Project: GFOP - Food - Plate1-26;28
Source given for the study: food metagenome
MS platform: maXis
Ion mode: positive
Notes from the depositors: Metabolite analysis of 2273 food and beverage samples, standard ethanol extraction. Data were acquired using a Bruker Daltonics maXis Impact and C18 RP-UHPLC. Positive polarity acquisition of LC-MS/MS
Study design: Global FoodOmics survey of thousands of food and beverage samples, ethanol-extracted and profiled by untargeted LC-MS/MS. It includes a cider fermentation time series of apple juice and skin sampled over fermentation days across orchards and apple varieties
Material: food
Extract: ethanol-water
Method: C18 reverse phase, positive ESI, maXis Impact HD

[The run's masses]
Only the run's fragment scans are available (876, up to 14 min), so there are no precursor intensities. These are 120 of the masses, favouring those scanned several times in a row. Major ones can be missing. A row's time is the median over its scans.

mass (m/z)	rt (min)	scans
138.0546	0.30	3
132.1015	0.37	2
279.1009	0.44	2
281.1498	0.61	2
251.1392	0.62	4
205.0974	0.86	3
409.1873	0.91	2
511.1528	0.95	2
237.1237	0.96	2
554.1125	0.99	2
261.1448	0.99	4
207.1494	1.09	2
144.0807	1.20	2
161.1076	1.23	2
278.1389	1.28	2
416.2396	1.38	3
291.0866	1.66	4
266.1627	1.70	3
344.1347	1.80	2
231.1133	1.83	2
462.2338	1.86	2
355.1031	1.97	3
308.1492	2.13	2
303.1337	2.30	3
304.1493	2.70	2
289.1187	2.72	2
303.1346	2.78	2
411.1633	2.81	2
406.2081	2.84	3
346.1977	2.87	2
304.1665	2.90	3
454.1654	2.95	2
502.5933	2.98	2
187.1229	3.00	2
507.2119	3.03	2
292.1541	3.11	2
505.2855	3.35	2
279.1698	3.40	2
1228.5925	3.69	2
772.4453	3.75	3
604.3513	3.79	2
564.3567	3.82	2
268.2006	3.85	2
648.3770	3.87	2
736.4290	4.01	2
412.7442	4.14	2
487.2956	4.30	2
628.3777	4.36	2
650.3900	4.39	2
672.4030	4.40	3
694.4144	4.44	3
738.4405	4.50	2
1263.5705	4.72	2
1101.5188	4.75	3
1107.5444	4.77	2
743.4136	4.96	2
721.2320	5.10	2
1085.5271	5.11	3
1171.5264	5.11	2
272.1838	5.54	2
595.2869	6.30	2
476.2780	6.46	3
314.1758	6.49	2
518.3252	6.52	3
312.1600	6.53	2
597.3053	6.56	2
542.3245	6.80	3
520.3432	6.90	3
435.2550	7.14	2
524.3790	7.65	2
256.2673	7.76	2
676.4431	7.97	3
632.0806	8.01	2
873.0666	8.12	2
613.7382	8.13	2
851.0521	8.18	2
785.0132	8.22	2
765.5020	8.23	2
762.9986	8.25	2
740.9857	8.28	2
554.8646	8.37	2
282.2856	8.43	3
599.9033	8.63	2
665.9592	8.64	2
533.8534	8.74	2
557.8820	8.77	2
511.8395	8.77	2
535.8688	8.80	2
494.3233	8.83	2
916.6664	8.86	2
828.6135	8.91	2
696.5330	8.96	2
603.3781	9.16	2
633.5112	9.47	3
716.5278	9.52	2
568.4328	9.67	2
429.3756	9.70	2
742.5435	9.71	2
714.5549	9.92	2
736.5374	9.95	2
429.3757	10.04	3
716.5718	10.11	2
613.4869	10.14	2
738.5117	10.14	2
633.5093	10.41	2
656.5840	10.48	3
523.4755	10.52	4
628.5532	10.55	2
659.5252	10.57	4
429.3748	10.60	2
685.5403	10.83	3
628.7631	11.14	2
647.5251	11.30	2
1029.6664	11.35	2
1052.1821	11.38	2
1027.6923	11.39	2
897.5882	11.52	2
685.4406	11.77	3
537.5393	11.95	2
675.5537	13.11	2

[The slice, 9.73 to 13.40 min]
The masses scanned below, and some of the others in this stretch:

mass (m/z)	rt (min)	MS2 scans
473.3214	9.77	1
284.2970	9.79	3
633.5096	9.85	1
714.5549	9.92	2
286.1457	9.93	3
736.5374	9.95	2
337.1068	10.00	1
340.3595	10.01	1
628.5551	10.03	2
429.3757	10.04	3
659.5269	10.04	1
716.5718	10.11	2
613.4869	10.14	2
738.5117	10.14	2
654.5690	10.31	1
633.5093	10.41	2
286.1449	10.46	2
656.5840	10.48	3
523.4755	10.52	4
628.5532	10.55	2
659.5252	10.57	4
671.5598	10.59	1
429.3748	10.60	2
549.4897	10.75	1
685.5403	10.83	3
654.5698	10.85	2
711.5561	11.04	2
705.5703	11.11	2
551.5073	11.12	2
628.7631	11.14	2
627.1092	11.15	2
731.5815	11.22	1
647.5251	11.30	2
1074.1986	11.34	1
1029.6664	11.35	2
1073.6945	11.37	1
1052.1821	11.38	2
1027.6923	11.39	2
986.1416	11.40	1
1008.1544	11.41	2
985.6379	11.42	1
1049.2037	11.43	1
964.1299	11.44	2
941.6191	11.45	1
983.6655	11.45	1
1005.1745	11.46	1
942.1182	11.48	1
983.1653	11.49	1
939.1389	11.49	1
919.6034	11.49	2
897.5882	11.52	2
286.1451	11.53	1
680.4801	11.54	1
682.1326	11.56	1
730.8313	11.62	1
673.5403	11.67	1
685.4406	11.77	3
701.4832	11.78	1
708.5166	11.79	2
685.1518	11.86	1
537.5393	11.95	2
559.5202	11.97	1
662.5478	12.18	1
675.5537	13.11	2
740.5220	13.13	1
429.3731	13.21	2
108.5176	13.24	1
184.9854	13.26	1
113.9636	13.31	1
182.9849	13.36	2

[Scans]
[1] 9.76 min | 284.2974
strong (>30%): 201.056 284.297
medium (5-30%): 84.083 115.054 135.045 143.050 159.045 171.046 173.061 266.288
Composition C18H38NO+; not identified further. This scan alone may not settle the call. Some main peaks are unassigned, so the spectrum may be mixed.

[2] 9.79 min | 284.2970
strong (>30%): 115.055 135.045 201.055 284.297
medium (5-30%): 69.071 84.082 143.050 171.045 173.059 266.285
Composition C18H38NO+; not identified further. This scan alone may not settle the call. Some main peaks are unassigned, so the spectrum may be mixed.

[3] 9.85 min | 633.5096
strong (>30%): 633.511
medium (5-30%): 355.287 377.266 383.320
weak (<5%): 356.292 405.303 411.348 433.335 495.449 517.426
Likely formula C37H70O6 ([M+Na]+, ion C37H70NaO6+). (p = 0.96). Likely class: Glycerolipids.
Assigned peaks: 355.287 = C21H39O4+; 377.266 = C21H38NaO4+; 495.449 = C33H60NaO+; 517.426 = C31H58NaO4+; 633.511 = C37H70NaO6+ (precursor)

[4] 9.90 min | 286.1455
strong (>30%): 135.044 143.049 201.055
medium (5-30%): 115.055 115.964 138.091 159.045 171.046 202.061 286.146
Neutral formula C17H19NO3 ([M+H]+); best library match Piperine, SMILES O=C(C=CC=Cc1ccc2c(c1)OCO2)N1CCCCC1. Isomers are not excluded.
Assigned peaks: 115.055 = C9H7+; 135.044 = C8H7O2+; 143.049 = C10H7O+; 159.045 = C10H7O2+; 171.046 = C11H7O2+; 201.055 = C12H9O3+ from *C(=O)C=CC=Cc1ccc2c(c1)OCO2; 286.146 = C17H20NO3+ (precursor)

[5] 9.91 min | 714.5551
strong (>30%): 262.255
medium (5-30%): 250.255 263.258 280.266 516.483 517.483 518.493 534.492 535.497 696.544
A weak lead: HexCer 34:2;O3, C40H75NO9, [M+H]+. (p = 0.53).
Assigned peaks: 250.255 = C17H32N+; 262.255 = C18H32N+; 516.483 = C34H62NO2+; 518.493 = C34H64NO2+; 534.492 = C34H64NO3+; 696.544 = C40H74NO8+ (H2O lost)

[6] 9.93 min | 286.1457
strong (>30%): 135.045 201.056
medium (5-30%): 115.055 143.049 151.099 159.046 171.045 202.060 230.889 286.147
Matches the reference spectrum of Piperine. Formula C17H19NO3, ion [M+H]+, structure O=C(C=CC=Cc1ccc2c(c1)OCO2)N1CCCCC1.
Assigned peaks: 115.055 = C9H7+; 135.045 = C8H7O2+; 143.049 = C10H7O+; 171.045 = C11H7O2+; 201.056 = C12H9O3+ from *C(=O)C=CC=Cc1ccc2c(c1)OCO2; 286.147 = C17H20NO3+ (precursor)

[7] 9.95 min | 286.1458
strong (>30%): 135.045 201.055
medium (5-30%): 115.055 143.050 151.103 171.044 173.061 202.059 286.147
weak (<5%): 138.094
Piperine, C17H19NO3, [M+H]+, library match (level 2). SMILES O=C(C=CC=Cc1ccc2c(c1)OCO2)N1CCCCC1. Class: Alkaloids and derivatives.
Assigned peaks: 115.055 = C9H7+; 135.045 = C8H7O2+; 143.050 = C10H7O+; 171.044 = C11H7O2+; 173.061 = C11H9O2+ from *C=CC=Cc1ccc2c(c1)OCO2; 201.055 = C12H9O3+ from *C(=O)C=CC=Cc1ccc2c(c1)OCO2; 286.147 = C17H20NO3+ (precursor)

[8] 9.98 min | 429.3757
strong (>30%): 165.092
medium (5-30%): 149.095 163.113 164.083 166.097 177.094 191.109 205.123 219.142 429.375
Best ion formula, uncertain: C29H49O2+. (p = 0.69).
Ranked candidates for C29H48O2 [M+H]+: C=C(C)CCCC(C)CCCC(C)CCCC1(C)CCc2c(C)c(O)c(C)c(C)c2O1 0.24; something else 0.76
Assigned peaks: 149.095 = C10H13O+; 163.113 = C11H15O+; 165.092 = C10H13O2+; 205.123 = C13H17O2+; 429.375 = C29H49O2+ (precursor)

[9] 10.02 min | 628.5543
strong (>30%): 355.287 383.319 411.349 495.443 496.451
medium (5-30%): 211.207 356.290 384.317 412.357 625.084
Composition C37H74NO6+; not identified further. (p = 1.00). Likely class: Glycerolipids.
Assigned peaks: 211.207 = C14H27O+; 355.287 = C21H39O4+; 383.319 = C23H43O4+; 411.349 = C25H47O4+; 495.443 = C31H59O4+; 496.451 = C34H58NO+

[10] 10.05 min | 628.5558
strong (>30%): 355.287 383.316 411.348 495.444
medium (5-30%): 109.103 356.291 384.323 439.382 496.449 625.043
Likely formula C37H70O6 ([M+NH4]+, ion C37H74NO6+). (p = 0.97). Likely class: Glycerolipids.
Assigned peaks: 109.103 = C8H13+; 355.287 = C21H39O4+; 383.316 = C23H43O4+; 411.348 = C25H47O4+; 439.382 = C27H51O4+; 495.444 = C31H59O4+

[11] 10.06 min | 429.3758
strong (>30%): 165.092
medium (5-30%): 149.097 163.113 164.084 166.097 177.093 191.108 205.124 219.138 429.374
Composition C29H49O2+; not identified further. (p = 0.94). Likely class: Prenol lipids. This scan alone may not settle the call.
Assigned peaks: 149.097 = C10H13O+; 163.113 = C11H15O+; 165.092 = C10H13O2+; 191.108 = C12H15O2+; 205.124 = C13H17O2+; 219.138 = C14H19O2+; 429.374 = C29H49O2+ (precursor)

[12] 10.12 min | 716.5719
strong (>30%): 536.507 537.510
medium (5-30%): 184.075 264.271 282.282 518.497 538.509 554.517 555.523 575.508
Likely formula C40H77NO9 ([M+H]+, ion C40H78NO9+). (p = 0.97). Likely class: Sphingolipids.
Assigned peaks: 184.075 = C12H10NO+; 264.271 = C18H34N+; 282.282 = C18H36NO+; 518.497 = C34H64NO2+; 536.507 = C34H66NO3+; 554.517 = C34H68NO4+; 575.508 = C37H67O4+

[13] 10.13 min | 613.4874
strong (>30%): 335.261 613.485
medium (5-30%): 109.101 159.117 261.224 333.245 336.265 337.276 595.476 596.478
Likely formula C39H64O5 ([M+H]+, ion C39H65O5+). (p = 0.96). Likely class: Glycerolipids.
Assigned peaks: 109.101 = C8H13+; 159.117 = C12H15+; 333.245 = C21H33O3+; 335.261 = C21H35O3+; 337.276 = C21H37O3+; 595.476 = C39H63O4+ (H2O lost); 613.485 = C39H65O5+ (precursor)

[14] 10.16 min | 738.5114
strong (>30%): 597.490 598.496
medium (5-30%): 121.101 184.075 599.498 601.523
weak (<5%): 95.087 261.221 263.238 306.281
Composition C41H73NO8P+; not identified further. (p = 1.00).
Assigned peaks: 95.087 = C7H11+; 121.101 = C9H13+; 261.221 = C18H29O+; 263.238 = C18H31O+; 306.281 = C20H36NO+; 597.490 = C39H65O4+; 601.523 = C39H69O4+

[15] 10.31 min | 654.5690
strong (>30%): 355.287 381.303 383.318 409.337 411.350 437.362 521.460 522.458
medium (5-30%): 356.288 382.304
Composition C39H76NO6+; not identified further. (p = 0.99).
Assigned peaks: 381.303 = C23H41O4+; 383.318 = C23H43O4+; 411.350 = C25H47O4+; 437.362 = C27H49O4+; 521.460 = C33H61O4+

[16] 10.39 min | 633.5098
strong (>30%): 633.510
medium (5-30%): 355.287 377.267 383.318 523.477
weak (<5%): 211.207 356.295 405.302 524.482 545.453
Likely formula C37H70O6 ([M+Na]+, ion C37H70NaO6+). (p = 0.99). Likely class: Glycerolipids.
Assigned peaks: 211.207 = C14H27O+; 355.287 = C21H39O4+; 377.267 = C21H38NaO4+; 383.318 = C23H43O4+; 523.477 = C33H63O4+; 633.510 = C37H70NaO6+ (precursor)

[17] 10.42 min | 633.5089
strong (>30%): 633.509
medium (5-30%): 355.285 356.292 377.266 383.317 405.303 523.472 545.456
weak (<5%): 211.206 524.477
Likely formula C37H70O6 ([M+Na]+, ion C37H70NaO6+). (p = 0.99).
Assigned peaks: 211.206 = C14H27O+; 377.266 = C21H38NaO4+; 383.317 = C23H43O4+; 633.509 = C37H70NaO6+ (precursor)

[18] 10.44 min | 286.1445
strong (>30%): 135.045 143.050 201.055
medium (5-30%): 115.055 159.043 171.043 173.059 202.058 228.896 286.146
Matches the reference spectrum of Piperine. Formula C17H19NO3, ion [M+H]+, structure O=C(C=CC=Cc1ccc2c(c1)OCO2)N1CCCCC1.
Assigned peaks: 115.055 = C9H7+; 135.045 = C8H7O2+; 143.050 = C10H7O+; 159.043 = C10H7O2+; 171.043 = C11H7O2+; 173.059 = C11H9O2+ from *C=CC=Cc1ccc2c(c1)OCO2; 201.055 = C12H9O3+ from *C(=O)C=CC=Cc1ccc2c(c1)OCO2; 286.146 = C17H20NO3+ (precursor)

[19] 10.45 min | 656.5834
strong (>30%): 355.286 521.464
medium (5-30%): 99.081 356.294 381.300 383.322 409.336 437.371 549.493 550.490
Likely formula C39H74O6 ([M+NH4]+, ion C39H78NO6+).

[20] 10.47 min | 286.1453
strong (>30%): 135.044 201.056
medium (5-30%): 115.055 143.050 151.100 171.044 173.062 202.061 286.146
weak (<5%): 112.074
Piperine, C17H19NO3, [M+H]+, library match (level 2). SMILES O=C(C=CC=Cc1ccc2c(c1)OCO2)N1CCCCC1.
Assigned peaks: 112.074 = C6H10NO+ from *C(=O)N1CCCCC1; 115.055 = C9H7+; 135.044 = C8H7O2+; 143.050 = C10H7O+; 171.044 = C11H7O2+; 201.056 = C12H9O3+ from *C(=O)C=CC=Cc1ccc2c(c1)OCO2; 286.146 = C17H20NO3+ (precursor)

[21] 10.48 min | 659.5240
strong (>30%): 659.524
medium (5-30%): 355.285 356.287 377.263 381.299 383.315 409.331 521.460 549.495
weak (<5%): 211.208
Best ion formula, uncertain: C39H72NaO6+.
Assigned peaks: 377.263 = C21H38NaO4+; 521.460 = C33H61O4+; 549.495 = C37H66NaO+; 659.524 = C39H72NaO6+ (precursor)

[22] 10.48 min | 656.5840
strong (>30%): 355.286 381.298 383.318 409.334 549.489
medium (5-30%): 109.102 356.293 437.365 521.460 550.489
Composition C39H78NO6+; not identified further. (p = 0.98).
Assigned peaks: 109.102 = C8H13+; 356.293 = C24H38NO+; 383.318 = C23H43O4+

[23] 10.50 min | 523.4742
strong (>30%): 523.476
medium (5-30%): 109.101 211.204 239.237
Best ion formula, uncertain: C33H63O4+. (p = 0.53).
Assigned peaks: 109.101 = C8H13+; 211.204 = C14H27O+; 239.237 = C16H31O+; 523.476 = C33H63O4+ (precursor)

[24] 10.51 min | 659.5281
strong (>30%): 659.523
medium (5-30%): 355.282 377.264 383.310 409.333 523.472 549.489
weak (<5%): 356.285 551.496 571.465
Best ion formula, uncertain: C39H72NaO6+.
Assigned peaks: 383.310 = C21H44NaO4+; 659.523 = C39H72NaO6+ (precursor)

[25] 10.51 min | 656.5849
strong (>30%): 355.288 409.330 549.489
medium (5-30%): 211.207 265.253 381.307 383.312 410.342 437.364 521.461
Composition C39H78NO6+; not identified further. This scan alone may not settle the call.

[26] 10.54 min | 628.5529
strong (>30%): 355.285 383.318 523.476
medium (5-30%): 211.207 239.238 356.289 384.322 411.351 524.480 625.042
Composition C37H74NO6+; not identified further. (p = 1.00). Likely class: Glycerolipids.
Assigned peaks: 211.207 = C14H27O+; 239.238 = C16H31O+; 355.285 = C21H39O4+; 383.318 = C23H43O4+; 411.351 = C25H47O4+; 523.476 = C33H63O4+

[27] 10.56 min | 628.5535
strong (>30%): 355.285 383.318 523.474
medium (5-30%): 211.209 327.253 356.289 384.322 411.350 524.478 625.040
Composition C37H74NO6+; not identified further. (p = 1.00). Likely class: Glycerolipids.
Assigned peaks: 327.253 = C19H35O4+; 355.285 = C21H39O4+; 383.318 = C23H43O4+; 411.350 = C25H47O4+; 523.474 = C33H63O4+

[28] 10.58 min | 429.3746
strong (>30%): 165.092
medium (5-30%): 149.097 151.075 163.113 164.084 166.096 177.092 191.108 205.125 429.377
Likely formula C29H48O2 ([M+H]+, ion C29H49O2+). (p = 0.72).
Assigned peaks: 149.097 = C10H13O+; 151.075 = C9H11O2+; 163.113 = C11H15O+; 165.092 = C10H13O2+; 177.092 = C11H13O2+; 191.108 = C12H15O2+; 429.377 = C29H49O2+ (precursor)

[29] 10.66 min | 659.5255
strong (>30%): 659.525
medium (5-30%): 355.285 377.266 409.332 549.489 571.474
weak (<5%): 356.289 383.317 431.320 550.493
Best ion formula, uncertain: C39H72NaO6+.
Assigned peaks: 383.317 = C23H43O4+; 659.525 = C39H72NaO6+ (precursor)

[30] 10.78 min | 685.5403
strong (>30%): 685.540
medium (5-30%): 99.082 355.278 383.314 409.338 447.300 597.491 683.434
Best ion formula, uncertain: C41H74NaO6+.
Assigned peaks: 99.082 = C6H11O+; 355.278 = C19H40NaO4+; 685.540 = C41H74NaO6+ (precursor)

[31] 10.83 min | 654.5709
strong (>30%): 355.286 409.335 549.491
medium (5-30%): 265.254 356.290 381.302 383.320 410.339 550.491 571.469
Composition C39H76NO6+; not identified further. (p = 1.00). Likely class: Glycerolipids.
Assigned peaks: 265.254 = C18H33O+; 381.302 = C23H41O4+; 409.335 = C25H45O4+; 549.491 = C35H65O4+; 550.491 = C38H64NO+

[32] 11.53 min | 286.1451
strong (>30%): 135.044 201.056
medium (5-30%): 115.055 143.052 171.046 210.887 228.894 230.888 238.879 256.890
Composition C17H20NO3+; not identified further. (p = 1.00).
Assigned peaks: 115.055 = C9H7+; 135.044 = C8H7O2+; 201.056 = C12H9O3+ (C5H11N lost)

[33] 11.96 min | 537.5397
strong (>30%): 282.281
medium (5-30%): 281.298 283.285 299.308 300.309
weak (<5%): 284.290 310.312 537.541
[M+H]+ of C34H68N2O2; a weak lead is N-[2-(hexadecanoylamino)ethyl]hexadecanamide, CCCCCCCCCCCCCCCC(=O)NCCNC(=O)CCCCCCCCCCCCCCC or something close to it. (p = 0.68). Likely class: Fatty Acyls.
Assigned peaks: 282.281 = C18H36NO+; 299.308 = C18H39N2O+; 537.541 = C34H69N2O2+ (precursor)

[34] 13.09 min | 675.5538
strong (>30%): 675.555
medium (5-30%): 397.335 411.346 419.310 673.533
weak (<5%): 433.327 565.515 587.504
Likely formula C40H76O6 ([M+Na]+, ion C40H76NaO6+). (p = 0.83). Likely class: Glycerolipids. This scan alone may not settle the call.
Assigned peaks: 397.335 = C24H45O4+; 419.310 = C24H44NaO4+; 433.327 = C25H46NaO4+; 675.555 = C40H76NaO6+ (precursor)

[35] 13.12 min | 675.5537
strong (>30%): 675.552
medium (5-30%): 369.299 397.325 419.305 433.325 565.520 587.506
Likely formula C40H76O6 ([M+Na]+, ion C40H76NaO6+). (p = 0.85). Likely class: Glycerolipids.
Assigned peaks: 397.325 = C22H46NaO4+; 433.325 = C25H46NaO4+; 675.552 = C40H76NaO6+ (precursor)

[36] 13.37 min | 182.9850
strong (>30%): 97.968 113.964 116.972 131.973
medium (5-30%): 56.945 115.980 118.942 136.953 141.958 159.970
Reads as inorganic or metal-containing ion. (p = 0.80)

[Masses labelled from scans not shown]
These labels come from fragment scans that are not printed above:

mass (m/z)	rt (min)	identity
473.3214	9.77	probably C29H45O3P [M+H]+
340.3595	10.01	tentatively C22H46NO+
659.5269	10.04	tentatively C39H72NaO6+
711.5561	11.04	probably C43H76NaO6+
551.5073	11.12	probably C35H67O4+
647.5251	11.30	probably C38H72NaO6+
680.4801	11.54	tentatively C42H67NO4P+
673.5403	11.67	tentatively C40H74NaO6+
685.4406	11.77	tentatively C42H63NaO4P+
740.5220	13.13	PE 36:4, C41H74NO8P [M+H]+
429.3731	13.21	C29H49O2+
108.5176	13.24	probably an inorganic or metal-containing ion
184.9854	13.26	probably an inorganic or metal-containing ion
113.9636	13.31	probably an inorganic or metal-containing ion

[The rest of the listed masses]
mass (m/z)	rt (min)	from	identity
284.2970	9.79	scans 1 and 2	probably C18H38NO+ (the spectrum may be mixed)
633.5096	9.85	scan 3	probably C37H70O6 [M+Na]+
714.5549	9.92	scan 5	tentatively HexCer 34:2;O3, C40H75NO9 [M+H]+
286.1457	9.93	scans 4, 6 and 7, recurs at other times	putatively Piperine, C17H19NO3 [M+H]+ (perhaps background, or a peak's tail)
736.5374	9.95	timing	probably [M+Na]+ of the molecule that gives 714.5549 (tentatively HexCer 34:2;O3)
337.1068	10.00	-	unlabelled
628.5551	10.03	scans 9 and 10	probably C37H70O6 [M+NH4]+
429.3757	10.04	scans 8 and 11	tentatively C29H49O2+
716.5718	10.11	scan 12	probably C40H77NO9 [M+H]+
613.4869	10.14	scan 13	probably C39H64O5 [M+H]+
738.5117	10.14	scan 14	C41H73NO8P+
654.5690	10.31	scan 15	C39H76NO6+
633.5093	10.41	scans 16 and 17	probably C37H70O6 [M+Na]+
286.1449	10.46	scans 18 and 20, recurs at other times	putatively Piperine, C17H19NO3 [M+H]+ (perhaps background, or a peak's tail)
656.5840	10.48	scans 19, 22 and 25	probably C39H74O6 [M+NH4]+
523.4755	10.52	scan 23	tentatively C33H63O4+
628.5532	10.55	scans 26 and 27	C37H74NO6+
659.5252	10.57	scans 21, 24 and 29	tentatively C39H72NaO6+
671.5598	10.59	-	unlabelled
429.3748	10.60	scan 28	probably C29H48O2 [M+H]+
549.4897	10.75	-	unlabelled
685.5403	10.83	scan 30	tentatively C41H74NaO6+
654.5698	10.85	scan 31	C39H76NO6+
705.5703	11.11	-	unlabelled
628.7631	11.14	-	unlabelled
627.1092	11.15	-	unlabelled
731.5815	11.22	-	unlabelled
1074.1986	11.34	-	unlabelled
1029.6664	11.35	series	likely a PEG-type polymer or detergent, one of a series with steps of C2H4O
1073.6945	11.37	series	likely a PEG-type polymer or detergent, one of a series with steps of C2H4O
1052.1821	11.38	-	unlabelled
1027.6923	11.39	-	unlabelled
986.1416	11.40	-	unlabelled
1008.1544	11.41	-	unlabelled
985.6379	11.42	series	likely a PEG-type polymer or detergent, one of a series with steps of C2H4O
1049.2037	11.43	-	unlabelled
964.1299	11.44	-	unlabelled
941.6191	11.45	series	likely a PEG-type polymer or detergent, one of a series with steps of C2H4O
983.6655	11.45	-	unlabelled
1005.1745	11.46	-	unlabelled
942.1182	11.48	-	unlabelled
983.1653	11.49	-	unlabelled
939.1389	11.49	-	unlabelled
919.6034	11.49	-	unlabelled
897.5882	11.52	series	likely a PEG-type polymer or detergent, one of a series with steps of C2H4O
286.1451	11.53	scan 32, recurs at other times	C17H20NO3+ (perhaps background, or a peak's tail)
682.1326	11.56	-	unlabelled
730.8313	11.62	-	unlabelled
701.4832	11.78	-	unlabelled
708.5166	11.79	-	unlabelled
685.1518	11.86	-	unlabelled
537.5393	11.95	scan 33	tentatively N-[2-(hexadecanoylamino)ethyl]hexadecanamide or an isomer, C34H68N2O2 [M+H]+, usually a lab contaminant
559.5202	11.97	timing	probably [M+Na]+ of the molecule that gives 537.5393 (tentatively N-[2-(hexadecanoylamino)ethyl]hexadecanamide or an isomer), usually a lab contaminant
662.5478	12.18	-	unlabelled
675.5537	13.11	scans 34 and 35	probably C40H76O6 [M+Na]+
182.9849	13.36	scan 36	probably an inorganic or metal-containing ion

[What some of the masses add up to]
- At 9.92 min, 2 masses probably come from one molecule, tentatively HexCer 34:2;O3 (C40H75NO9): 714.5549 [M+H]+ and 736.5374 [M+Na]+.
- At 11.95 min, 2 masses probably come from one molecule, tentatively N-[2-(hexadecanoylamino)ethyl]hexadecanamide or an isomer (C34H68N2O2), usually a lab contaminant: 537.5393 [M+H]+ and 559.5202 [M+Na]+.